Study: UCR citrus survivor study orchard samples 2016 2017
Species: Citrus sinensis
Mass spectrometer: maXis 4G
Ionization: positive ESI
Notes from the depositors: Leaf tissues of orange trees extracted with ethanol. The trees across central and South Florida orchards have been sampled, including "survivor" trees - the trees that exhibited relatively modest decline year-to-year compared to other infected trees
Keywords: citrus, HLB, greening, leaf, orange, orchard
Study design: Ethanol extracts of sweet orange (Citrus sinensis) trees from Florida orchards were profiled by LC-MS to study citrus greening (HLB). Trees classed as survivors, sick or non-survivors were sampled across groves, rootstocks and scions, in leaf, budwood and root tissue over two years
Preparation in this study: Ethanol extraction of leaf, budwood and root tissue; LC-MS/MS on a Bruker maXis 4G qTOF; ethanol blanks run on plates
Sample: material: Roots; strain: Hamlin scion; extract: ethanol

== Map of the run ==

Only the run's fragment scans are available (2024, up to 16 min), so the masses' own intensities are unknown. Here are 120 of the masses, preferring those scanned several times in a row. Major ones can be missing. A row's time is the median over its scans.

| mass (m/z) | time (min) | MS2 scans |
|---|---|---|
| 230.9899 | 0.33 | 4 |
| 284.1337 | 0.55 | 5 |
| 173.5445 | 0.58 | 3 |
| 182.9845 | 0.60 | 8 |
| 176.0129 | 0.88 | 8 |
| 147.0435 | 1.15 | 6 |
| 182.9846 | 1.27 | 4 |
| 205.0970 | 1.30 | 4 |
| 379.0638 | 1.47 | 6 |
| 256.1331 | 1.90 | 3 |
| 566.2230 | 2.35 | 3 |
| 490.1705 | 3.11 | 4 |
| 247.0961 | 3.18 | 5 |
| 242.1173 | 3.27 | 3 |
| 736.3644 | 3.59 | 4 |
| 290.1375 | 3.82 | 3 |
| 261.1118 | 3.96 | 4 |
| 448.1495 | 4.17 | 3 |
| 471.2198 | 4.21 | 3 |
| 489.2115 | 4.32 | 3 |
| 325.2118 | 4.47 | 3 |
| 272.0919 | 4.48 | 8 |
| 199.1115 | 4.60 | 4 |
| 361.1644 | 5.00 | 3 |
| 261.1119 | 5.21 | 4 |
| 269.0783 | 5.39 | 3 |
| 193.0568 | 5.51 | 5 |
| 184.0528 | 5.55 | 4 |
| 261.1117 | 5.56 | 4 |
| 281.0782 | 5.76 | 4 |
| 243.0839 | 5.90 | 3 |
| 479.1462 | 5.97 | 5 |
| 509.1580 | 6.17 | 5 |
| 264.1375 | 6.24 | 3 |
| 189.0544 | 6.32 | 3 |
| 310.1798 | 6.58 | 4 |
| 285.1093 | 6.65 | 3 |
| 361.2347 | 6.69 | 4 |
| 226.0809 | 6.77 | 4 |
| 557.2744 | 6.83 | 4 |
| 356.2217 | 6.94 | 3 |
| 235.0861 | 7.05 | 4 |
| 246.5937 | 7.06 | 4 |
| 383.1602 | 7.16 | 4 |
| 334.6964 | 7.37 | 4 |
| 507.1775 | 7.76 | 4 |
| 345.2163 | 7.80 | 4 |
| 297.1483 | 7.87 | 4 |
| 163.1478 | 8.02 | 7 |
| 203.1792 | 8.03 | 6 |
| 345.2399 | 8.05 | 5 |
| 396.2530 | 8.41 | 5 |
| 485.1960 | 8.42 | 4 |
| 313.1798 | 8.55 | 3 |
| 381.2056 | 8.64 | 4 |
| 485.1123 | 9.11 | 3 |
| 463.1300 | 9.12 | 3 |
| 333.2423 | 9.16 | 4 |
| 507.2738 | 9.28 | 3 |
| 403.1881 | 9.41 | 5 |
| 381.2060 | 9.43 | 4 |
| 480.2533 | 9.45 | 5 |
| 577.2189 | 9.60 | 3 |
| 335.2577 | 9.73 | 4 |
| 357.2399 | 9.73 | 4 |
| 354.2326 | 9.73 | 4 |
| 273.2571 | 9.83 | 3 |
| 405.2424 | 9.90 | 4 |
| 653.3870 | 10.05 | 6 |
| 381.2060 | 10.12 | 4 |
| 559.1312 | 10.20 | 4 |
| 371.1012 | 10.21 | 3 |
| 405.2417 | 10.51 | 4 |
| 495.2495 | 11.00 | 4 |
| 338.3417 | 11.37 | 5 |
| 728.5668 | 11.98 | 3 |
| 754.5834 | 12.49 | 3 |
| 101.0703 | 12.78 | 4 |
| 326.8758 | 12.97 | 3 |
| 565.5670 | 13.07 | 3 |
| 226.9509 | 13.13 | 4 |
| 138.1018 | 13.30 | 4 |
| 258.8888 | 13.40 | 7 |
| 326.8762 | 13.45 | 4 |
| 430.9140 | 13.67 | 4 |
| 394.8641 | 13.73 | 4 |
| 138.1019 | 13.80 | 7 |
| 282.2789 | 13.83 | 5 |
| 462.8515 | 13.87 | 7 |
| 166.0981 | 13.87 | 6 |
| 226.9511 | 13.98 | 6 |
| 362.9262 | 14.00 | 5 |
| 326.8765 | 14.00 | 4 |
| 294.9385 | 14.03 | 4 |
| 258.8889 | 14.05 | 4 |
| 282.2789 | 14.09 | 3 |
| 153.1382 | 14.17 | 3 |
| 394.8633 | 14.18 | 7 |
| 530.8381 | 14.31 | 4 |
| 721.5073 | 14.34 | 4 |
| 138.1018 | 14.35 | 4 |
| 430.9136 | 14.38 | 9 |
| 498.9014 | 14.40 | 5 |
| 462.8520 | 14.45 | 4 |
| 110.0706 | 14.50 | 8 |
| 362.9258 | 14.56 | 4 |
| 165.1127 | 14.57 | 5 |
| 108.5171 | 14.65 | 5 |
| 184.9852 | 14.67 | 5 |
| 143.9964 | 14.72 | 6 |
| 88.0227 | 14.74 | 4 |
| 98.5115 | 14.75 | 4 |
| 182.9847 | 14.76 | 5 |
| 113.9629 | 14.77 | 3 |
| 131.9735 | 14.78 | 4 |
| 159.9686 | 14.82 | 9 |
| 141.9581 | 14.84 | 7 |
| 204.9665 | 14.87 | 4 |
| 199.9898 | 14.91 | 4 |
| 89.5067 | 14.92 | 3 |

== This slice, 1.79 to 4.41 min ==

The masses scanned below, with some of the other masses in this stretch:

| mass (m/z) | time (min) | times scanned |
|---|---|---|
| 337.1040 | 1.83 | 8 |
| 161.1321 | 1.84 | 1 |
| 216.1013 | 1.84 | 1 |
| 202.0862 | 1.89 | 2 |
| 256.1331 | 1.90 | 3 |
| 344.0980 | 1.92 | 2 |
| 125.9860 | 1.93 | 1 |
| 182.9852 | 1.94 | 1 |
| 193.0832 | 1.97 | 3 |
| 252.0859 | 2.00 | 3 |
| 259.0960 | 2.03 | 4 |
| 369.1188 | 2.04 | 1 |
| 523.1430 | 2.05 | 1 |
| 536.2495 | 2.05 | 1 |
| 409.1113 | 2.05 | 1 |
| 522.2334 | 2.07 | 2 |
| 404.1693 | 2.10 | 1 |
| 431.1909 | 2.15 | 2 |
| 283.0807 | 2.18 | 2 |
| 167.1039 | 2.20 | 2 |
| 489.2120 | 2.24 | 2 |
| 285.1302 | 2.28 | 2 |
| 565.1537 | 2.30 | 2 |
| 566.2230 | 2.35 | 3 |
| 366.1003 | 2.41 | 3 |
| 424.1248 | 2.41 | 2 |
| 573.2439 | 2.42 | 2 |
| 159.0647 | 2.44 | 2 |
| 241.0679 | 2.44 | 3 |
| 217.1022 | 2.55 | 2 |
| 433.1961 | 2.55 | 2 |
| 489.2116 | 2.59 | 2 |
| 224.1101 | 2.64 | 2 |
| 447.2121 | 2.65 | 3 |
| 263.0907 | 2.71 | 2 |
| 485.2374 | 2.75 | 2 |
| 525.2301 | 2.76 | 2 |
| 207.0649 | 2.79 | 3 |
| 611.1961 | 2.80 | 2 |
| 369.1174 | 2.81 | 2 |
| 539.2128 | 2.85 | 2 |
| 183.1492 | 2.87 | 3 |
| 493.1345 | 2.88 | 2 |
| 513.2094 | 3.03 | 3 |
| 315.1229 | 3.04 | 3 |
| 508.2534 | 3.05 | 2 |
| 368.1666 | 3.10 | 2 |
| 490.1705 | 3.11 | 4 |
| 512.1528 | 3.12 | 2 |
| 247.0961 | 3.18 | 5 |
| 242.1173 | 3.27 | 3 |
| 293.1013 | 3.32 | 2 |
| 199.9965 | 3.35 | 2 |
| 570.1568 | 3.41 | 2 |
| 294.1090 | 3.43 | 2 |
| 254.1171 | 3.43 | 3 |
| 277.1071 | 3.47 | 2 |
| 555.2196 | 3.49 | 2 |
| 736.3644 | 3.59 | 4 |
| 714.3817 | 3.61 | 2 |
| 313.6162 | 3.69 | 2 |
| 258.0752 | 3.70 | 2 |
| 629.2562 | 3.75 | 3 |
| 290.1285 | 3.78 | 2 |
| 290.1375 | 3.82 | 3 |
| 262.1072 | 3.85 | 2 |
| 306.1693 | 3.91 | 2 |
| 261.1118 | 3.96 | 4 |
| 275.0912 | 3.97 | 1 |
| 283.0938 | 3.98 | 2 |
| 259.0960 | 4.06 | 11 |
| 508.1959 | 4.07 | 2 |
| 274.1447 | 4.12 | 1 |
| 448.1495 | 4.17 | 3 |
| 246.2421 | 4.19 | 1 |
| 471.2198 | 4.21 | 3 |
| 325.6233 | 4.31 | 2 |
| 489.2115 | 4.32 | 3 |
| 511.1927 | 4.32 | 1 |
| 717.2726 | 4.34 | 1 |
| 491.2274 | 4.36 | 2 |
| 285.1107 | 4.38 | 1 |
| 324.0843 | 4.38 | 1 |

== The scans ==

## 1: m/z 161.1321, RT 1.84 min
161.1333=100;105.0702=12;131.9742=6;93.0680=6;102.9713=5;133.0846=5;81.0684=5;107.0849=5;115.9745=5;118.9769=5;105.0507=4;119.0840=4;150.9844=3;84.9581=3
Ion formula probably C12H17+.

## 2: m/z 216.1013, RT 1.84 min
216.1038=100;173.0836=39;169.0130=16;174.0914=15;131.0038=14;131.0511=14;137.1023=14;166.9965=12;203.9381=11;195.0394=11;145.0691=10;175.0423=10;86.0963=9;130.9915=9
Neutral losses: C2H2O to 174.0914. Small ions: 86.0963 C5H12N+. Commonly read as 86.0963 (leucine or isoleucine immonium), though other structures fit.

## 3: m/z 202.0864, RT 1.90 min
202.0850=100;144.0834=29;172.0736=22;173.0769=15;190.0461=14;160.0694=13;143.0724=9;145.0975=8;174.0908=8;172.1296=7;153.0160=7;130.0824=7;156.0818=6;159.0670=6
Ion formula probably C12H12NO2+.

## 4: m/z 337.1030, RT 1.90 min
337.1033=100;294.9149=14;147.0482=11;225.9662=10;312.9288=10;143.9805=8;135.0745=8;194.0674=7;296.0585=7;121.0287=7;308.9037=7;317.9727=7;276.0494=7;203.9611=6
Ion formula probably C18H18NaO5+. A better scan would help confirm this.

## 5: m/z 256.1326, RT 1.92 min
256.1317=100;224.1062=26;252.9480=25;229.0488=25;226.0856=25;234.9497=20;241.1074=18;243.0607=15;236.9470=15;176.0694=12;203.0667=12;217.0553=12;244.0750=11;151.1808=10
Ion formula probably C16H18NO2+.

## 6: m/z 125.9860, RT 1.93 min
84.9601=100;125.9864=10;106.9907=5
Probably not a sample metabolite as such: calcium adduct ion, CaC3H4NO2+.

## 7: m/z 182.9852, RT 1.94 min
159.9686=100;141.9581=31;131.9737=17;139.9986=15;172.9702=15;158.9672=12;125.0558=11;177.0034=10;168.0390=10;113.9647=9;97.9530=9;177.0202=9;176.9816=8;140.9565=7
Reads as inorganic or metal-containing ion. A better scan would help confirm this.

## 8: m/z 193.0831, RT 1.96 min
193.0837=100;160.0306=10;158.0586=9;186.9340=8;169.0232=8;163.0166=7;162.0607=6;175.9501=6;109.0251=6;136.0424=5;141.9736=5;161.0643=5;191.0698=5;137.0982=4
Ion formula probably C9H14NaO3+. A better scan would help confirm this.

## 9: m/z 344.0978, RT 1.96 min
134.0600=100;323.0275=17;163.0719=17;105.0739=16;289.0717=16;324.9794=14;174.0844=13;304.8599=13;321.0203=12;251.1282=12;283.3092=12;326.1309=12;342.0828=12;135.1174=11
Small ions: 135.1174 C10H15+.

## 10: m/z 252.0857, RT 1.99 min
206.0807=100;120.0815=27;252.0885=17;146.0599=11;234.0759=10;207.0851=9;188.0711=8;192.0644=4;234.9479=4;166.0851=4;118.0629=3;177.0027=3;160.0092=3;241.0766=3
[M+H]+ of C12H13NO5; best candidate, uncertain: n-carboxyacetyl-d-phenylalanine, O=C(O)CC(=O)NC(Cc1ccccc1)C(=O)O.
Fragment ions:
m/z 252.0885 C12H14NO5+ precursor
m/z 234.0759 C12H12NO4+ (H2O lost)
m/z 206.0807 C11H12NO3+ (CH2O2 lost)
m/z 192.0644 C10H10NO3+ (C2H4O2 lost)
m/z 188.0711 C11H10NO2+ (CH2O2 + H2O lost)
m/z 166.0851 C9H12NO2+ (C3H2O3 lost)
m/z 146.0599 C9H8NO+
m/z 120.0815 C8H10N+
Possible structures for C12H13NO5 [M+H]+ (probability):
n-carboxyacetyl-d-phenylalanine, O=C(O)CC(=O)NC(Cc1ccccc1)C(=O)O 65%
not listed 35%

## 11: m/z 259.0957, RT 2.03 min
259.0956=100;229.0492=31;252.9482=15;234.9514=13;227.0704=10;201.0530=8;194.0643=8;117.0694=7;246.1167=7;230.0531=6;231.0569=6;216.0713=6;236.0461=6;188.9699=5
Ion formula probably C15H15O4+.

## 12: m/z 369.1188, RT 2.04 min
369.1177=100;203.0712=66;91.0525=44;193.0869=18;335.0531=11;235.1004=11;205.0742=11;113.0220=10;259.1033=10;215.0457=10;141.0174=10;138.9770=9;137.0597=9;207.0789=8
Ion formula probably C17H21O9+. A better scan would help confirm this.
Fragment ions:
m/z 369.1177 C17H21O9+ precursor
m/z 207.0789 C15H11O+
m/z 203.0712 C12H11O3+
m/z 193.0869 C11H13O3+
m/z 141.0174 C6H5O4+
m/z 137.0597 C8H9O2+
m/z 113.0220 C5H5O3+
m/z 91.0525 C7H7+

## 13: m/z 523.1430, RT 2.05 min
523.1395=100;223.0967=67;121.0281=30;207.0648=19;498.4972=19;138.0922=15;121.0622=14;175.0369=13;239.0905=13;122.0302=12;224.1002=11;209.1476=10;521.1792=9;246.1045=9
[M+Na]+ of C22H28O13; a weak lead is COc1cc2ccc(=O)oc2cc1OC1OC(COC2OC(C)C(O)C(O)C2O)C(O)C(O)C1O or something close to it. A better scan would help confirm this.
Fragment ions:
m/z 523.1395 C22H28NaO13+ precursor
m/z 239.0905 C12H15O5+
m/z 223.0967 C12H15O4+
m/z 207.0648 C11H11O4+
m/z 121.0622 C6H10NaO+
m/z 121.0281 C7H5O2+
Possible structures for C22H28O13 [M+Na]+ (probability):
COc1cc2ccc(=O)oc2cc1OC1OC(COC2OC(C)C(O)C(O)C2O)C(O)C(O)C1O 14%
Cc1cc(=O)c2c(O)cc(OC3OC(C)C(OC4OC(CO)C(O)C(O)C4O)C(O)C3O)cc2o1 4%
COc1cc2ccc(=O)oc2cc1OC1OC(CO)C(O)C(O)C1OC1OC(C)C(O)C(O)C1O 4%
not listed 78%

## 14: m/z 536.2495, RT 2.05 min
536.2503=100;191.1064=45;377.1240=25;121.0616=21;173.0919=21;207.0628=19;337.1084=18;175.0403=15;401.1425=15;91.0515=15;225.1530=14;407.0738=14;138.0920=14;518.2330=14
Small ions: 138.0920 C8H12NO+.

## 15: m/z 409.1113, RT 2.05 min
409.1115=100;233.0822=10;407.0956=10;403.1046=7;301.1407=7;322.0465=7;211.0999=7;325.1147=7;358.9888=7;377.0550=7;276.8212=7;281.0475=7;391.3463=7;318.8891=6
Ion formula probably C17H22NaO10+. A better scan would help confirm this.

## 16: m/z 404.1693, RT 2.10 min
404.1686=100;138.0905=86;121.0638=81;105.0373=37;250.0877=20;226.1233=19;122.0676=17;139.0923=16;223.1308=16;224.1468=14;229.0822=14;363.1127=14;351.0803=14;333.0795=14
Ion formula probably C21H26NO7+.

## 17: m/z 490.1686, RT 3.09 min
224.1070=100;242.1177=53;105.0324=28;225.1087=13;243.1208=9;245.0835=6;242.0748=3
Ion formula probably C24H28NO10+.
Fragment ions:
m/z 242.1177 C15H16NO2+
m/z 224.1070 C15H14NO+
m/z 105.0324 C7H5O+

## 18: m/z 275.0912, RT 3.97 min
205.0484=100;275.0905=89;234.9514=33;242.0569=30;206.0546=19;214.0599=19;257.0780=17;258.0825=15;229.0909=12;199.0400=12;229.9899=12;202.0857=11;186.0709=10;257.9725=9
Likely formula C15H14O5 ([M+H]+, ion C15H15O5+).
Fragment ions:
m/z 275.0905 C15H15O5+ precursor
m/z 257.0780 C15H13O4+ (H2O lost)
m/z 205.0484 C11H9O4+ (C4H6O lost)
m/z 199.0400 C12H7O3+ (C3H8O2 lost)

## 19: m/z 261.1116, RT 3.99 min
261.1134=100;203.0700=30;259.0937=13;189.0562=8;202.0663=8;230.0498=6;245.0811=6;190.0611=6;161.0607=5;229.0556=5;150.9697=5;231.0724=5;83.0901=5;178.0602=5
Ion formula probably C15H17O4+.

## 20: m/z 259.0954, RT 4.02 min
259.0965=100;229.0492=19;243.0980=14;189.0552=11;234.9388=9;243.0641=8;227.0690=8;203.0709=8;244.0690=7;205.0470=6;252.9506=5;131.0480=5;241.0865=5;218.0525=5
Ion formula probably C15H15O4+.

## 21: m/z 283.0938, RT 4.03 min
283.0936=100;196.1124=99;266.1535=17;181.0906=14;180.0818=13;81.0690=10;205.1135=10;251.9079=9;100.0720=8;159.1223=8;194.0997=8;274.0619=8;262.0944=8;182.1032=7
Ion formula C15H16NaO4+; adduct and structure open. This ion alone may not settle the call. Much of the strong signal is not assigned to this ion.

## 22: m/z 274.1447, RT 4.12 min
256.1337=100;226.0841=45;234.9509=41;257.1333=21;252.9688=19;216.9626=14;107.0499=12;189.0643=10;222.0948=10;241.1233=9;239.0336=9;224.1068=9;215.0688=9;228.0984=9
Likely formula C16H19NO3 ([M+H]+, ion C16H20NO3+).
Fragment ions:
m/z 256.1337 C16H18NO2+ (H2O lost)
m/z 226.0841 C14H12NO2+
m/z 224.1068 C15H14NO+
m/z 215.0688 C13H11O3+ (C3H9N lost)
m/z 107.0499 C7H7O+
Possible structures for C16H19NO3 [M+H]+ (probability):
Norpluviine, COc1cc2c(cc1O)CN1CCC3=CCC(O)C2C31 14%
COc1cc2c(cc1O)C1C(O)CC=C3CCN(C2)C31 3%
not listed 83%

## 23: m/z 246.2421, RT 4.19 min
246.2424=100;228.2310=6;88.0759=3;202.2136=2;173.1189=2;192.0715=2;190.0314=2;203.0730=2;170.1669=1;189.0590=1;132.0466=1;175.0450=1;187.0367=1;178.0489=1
Ion formula C14H32NO2+; adduct and structure open.

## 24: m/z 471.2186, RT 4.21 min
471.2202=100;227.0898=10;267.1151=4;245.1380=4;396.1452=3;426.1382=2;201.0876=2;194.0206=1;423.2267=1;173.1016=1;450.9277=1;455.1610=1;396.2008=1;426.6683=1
Likely formula C21H36O10 ([M+Na]+, ion C21H36NaO10+). A better scan would help confirm this.
Fragment ions:
m/z 471.2202 C21H36NaO10+ precursor
m/z 245.1380 C12H21O5+
m/z 201.0876 C11H14NaO2+

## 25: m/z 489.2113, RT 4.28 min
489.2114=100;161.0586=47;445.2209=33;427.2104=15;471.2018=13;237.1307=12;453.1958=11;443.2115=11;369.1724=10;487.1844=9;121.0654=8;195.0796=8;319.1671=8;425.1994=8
Ion formula probably C26H33O9+.
Fragment ions:
m/z 489.2114 C26H33O9+ precursor
m/z 471.2018 C26H31O8+ (H2O lost)
m/z 445.2209 C25H33O7+ (CO2 lost)
m/z 427.2104 C25H31O6+ (CH2O3 lost)
m/z 319.1671 C22H23O2+
m/z 237.1307 C10H21O6+
m/z 195.0796 C14H11O+
m/z 161.0586 C10H9O2+
m/z 121.0654 C8H9O+
Possible structures for C26H32O9 [M+H]+ (probability):
Limonoate A-ring-lactone, CC1(C)OC2CC(=O)OCC23C1CC(=O)C1(C)C3CCC(C)(C(O)c2ccoc2)C12OC2C(=O)O 5%
isolimonoic acid, CC1(C)OCC2(C(O)CC(=O)O)C1CC(=O)C1(C)C2CCC2(C)C(c3ccoc3)OC(=O)C3OC321 5%
Ichangin, CC(C)(O)C1CC(=O)C2(C)C(CCC3(C)C(c4ccoc4)OC(=O)C4OC432)C12COC(=O)CC2O 3%
not listed 87%

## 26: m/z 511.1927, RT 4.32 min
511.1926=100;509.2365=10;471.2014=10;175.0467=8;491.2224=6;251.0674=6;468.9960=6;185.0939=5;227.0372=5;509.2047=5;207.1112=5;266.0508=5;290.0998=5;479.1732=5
Ion formula C26H32NaO9+; adduct and structure open. This ion alone may not settle the call.

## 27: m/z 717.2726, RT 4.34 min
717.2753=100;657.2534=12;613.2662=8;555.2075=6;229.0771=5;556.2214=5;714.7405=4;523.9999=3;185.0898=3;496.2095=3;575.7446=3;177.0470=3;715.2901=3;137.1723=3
Ion formula probably C34H46NaO15+.
Fragment ions:
m/z 717.2753 C34H46NaO15+ precursor
m/z 613.2662 C33H41O11+
Possible structures for C34H46O15 [M+Na]+ (probability):
Nomilin glucoside, CC(=O)OC1CC(=O)OC(C)(C)C2CC(=O)C3(C)C(CCC(C)(C(OC4OC(CO)C(O)C(O)C4O)c4ccoc4)C34OC4C(=O)O)C12C 10%
not listed 90%

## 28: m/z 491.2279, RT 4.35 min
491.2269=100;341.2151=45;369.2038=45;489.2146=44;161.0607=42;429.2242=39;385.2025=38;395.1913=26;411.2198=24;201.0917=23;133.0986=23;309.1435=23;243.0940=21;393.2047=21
Ion formula probably C26H35O9+.

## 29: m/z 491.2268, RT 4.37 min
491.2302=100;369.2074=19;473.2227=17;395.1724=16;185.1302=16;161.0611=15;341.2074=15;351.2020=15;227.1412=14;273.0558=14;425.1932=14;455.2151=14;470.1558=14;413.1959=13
Ion formula probably C26H35O9+. A better scan would help confirm this.

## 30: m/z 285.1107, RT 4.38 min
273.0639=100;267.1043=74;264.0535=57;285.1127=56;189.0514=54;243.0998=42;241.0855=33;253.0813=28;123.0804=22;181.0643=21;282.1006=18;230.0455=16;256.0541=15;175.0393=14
Ion formula probably C17H17O4+. A better scan would help confirm this. Much of the strong signal is not assigned to this ion.

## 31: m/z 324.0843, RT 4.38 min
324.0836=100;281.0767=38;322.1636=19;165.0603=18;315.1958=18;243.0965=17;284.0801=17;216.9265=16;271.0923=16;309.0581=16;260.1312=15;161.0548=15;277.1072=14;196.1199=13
Ion formula C16H15NNaO5+; adduct and structure open. This ion alone may not settle the call. Much of the strong signal is not assigned to this ion.

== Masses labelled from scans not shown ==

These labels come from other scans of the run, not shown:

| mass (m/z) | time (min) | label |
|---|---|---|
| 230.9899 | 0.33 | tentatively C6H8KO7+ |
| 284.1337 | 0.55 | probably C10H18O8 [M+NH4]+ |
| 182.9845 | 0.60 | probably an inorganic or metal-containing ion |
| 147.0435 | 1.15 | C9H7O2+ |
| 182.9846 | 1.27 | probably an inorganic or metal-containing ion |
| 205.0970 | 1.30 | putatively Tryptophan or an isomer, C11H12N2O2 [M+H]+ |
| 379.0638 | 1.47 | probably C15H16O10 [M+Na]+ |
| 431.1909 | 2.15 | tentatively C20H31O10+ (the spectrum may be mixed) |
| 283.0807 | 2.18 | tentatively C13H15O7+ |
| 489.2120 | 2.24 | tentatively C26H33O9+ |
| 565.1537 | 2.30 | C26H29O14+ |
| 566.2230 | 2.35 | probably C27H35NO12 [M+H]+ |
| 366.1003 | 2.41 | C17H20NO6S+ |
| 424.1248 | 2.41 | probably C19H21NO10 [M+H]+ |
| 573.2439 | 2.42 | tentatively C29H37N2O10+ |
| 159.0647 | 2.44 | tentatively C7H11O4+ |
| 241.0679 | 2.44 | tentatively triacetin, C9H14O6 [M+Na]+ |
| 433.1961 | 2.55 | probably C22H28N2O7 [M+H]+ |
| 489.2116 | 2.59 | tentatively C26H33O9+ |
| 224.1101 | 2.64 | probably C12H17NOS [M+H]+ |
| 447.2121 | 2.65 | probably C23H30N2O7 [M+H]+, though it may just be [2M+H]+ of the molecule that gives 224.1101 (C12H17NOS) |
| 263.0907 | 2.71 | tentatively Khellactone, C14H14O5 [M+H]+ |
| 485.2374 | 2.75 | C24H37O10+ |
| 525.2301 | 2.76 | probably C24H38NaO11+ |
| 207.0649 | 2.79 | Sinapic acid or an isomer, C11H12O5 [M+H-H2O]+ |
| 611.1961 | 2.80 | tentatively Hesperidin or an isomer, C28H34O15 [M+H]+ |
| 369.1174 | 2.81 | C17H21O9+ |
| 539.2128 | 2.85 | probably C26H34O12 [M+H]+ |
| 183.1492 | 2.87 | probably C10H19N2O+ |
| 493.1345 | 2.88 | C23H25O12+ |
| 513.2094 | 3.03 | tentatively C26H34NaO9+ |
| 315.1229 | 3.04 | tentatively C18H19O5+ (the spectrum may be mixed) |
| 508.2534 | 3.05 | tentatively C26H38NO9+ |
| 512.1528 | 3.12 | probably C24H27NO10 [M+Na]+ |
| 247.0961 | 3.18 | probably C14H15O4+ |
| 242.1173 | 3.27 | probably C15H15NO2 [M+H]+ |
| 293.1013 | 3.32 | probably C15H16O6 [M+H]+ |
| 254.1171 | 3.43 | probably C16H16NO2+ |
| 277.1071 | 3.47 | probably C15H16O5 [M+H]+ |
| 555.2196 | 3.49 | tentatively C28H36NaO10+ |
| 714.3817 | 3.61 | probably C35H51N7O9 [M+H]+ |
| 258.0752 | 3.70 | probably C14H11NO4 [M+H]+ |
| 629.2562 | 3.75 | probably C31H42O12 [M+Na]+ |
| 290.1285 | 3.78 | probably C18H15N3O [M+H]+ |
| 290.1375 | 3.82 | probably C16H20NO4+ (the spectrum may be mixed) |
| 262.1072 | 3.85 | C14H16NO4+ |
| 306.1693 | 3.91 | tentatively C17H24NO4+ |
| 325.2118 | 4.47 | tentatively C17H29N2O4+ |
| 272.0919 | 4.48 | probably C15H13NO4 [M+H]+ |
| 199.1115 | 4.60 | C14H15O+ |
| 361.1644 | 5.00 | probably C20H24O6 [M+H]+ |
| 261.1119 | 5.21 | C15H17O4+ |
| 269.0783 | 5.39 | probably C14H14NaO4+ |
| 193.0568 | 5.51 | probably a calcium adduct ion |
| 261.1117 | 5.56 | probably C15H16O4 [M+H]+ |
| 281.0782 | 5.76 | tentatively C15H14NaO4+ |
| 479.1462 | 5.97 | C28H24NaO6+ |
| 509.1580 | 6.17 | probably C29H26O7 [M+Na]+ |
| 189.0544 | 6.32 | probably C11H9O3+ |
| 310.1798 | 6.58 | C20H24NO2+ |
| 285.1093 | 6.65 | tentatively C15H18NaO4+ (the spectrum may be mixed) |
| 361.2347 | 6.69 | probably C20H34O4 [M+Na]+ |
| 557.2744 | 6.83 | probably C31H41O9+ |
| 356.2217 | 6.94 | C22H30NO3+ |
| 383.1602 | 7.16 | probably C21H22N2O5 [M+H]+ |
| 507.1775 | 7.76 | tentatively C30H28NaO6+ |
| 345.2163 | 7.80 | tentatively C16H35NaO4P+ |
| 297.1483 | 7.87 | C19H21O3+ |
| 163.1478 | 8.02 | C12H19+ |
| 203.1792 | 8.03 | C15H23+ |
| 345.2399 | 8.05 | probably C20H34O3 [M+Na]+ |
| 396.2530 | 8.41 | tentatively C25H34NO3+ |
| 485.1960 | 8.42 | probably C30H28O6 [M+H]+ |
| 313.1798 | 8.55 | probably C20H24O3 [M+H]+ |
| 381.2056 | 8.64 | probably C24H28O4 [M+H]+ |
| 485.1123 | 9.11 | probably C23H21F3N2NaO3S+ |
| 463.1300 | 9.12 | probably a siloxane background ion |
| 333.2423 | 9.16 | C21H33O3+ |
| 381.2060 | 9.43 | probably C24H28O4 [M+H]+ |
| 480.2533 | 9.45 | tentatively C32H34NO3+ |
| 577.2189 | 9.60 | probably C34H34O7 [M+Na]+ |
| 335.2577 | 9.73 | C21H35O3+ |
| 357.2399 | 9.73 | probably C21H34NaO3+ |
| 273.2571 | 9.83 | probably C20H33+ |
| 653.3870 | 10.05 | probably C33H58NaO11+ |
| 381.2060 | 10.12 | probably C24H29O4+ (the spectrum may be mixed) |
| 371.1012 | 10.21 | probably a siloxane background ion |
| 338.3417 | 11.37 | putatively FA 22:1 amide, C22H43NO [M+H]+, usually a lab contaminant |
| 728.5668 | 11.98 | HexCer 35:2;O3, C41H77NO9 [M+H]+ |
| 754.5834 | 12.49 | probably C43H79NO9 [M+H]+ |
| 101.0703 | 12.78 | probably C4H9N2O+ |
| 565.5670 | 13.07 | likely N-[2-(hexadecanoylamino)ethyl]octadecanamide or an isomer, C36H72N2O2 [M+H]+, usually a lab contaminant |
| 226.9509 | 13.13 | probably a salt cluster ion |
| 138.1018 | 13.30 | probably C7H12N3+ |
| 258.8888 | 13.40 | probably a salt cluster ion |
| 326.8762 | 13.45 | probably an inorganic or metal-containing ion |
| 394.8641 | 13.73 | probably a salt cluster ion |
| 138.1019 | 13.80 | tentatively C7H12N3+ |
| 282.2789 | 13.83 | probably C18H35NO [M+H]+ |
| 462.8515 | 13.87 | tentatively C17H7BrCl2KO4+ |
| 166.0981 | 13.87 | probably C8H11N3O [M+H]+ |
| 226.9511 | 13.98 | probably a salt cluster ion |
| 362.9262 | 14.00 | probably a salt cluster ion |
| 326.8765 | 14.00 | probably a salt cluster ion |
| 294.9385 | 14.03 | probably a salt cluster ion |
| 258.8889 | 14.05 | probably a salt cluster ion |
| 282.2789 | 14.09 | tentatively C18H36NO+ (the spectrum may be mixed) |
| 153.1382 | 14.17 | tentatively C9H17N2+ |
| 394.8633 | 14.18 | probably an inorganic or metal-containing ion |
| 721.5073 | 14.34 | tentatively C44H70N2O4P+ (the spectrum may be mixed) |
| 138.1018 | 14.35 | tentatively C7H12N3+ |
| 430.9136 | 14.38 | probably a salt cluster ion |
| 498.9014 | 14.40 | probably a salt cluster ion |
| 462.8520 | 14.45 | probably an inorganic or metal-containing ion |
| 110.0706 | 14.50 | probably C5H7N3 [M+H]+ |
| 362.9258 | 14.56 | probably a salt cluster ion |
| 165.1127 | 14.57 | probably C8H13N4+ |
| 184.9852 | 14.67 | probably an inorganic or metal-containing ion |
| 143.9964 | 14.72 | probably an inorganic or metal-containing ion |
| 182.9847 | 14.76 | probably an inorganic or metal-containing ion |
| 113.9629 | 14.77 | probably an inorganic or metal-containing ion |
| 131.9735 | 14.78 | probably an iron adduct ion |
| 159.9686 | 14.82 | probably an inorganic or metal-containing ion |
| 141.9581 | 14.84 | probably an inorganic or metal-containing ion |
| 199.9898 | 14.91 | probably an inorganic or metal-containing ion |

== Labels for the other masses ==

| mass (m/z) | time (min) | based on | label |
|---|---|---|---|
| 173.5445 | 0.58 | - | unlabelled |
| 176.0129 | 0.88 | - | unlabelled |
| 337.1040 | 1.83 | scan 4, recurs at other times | tentatively C18H18NaO5+ (perhaps background, or a peak's tail) |
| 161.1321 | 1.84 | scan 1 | tentatively C12H17+ |
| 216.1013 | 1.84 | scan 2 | unlabelled |
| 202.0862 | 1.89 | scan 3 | tentatively C12H12NO2+ |
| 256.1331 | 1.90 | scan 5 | tentatively C16H18NO2+ |
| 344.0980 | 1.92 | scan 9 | unlabelled |
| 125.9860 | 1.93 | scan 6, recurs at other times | probably a calcium adduct ion (perhaps background, or a peak's tail) |
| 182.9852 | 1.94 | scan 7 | probably an inorganic or metal-containing ion |
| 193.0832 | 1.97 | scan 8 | tentatively C9H14NaO3+ |
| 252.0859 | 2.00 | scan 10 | tentatively n-carboxyacetyl-d-phenylalanine, C12H13NO5 [M+H]+ |
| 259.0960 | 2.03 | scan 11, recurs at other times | tentatively C15H15O4+ (perhaps background, or a peak's tail) |
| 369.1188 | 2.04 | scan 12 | tentatively C17H21O9+ |
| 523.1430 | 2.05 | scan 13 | tentatively COc1cc2ccc(=O)oc2cc1OC1OC(COC2OC(C)C(O)C(O)C2O)C(O)C(O)C1O or an isomer, C22H28O13 [M+Na]+ |
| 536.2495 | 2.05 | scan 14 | unlabelled |
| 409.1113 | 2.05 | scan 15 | tentatively C17H22NaO10+ |
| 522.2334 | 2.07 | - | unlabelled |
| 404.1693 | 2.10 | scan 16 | tentatively C21H26NO7+ |
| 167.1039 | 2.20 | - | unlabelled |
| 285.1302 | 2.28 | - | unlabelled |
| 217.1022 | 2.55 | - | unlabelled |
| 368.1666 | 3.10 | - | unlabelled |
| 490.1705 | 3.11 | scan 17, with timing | probably [M+H]+ of the molecule that gives 512.1528 (C24H27NO10) |
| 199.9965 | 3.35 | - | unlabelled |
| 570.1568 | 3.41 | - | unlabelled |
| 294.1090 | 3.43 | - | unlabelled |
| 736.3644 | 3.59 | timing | probably [M+Na]+ of the molecule that gives 714.3817 (C35H51N7O9) |
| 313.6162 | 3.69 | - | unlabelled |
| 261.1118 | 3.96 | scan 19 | tentatively C15H17O4+ |
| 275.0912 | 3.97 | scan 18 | probably C15H14O5 [M+H]+ |
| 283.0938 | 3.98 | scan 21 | probably C15H16NaO4+ (the spectrum may be mixed) |
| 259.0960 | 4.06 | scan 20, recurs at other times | tentatively C15H15O4+ (perhaps background, or a peak's tail) |
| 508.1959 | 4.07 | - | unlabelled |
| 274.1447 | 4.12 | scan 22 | probably C16H19NO3 [M+H]+ |
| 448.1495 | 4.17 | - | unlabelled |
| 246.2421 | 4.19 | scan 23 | probably C14H32NO2+ |
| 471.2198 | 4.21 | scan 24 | probably C21H36O10 [M+Na]+ |
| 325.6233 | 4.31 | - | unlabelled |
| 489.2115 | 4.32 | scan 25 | tentatively C26H33O9+ |
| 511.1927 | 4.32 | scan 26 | probably C26H32NaO9+ |
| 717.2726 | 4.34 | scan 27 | tentatively C34H46NaO15+ |
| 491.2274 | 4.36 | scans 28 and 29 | tentatively C26H35O9+ |
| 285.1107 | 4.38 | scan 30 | tentatively C17H17O4+ (the spectrum may be mixed) |
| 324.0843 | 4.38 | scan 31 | probably C16H15NNaO5+ (the spectrum may be mixed) |
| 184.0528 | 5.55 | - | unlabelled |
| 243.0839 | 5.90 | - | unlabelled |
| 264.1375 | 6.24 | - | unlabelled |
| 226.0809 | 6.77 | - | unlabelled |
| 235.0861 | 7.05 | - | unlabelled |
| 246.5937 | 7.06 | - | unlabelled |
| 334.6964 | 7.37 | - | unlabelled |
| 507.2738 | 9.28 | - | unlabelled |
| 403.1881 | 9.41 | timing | probably [M+Na]+ of the molecule that gives 381.2060 (C24H28O4) |
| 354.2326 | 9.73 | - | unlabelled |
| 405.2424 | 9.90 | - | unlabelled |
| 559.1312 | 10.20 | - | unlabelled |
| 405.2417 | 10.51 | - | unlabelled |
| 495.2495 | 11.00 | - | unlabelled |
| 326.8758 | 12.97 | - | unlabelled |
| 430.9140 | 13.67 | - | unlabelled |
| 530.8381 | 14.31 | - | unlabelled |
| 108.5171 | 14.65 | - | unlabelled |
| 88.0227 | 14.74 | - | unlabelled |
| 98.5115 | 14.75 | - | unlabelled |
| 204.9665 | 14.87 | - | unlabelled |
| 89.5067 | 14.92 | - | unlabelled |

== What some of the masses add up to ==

- At 3.12 min, 2 masses probably come from one molecule, C24H27NO10: 512.1528 [M+Na]+ and 490.1705 [M+H]+.
- At 3.61 min, 2 masses probably come from one molecule, C35H51N7O9: 714.3817 [M+H]+ and 736.3644 [M+Na]+.
- At 9.43 min, 2 masses probably come from one molecule, C24H28O4: 381.2060 [M+H]+ and 403.1881 [M+Na]+.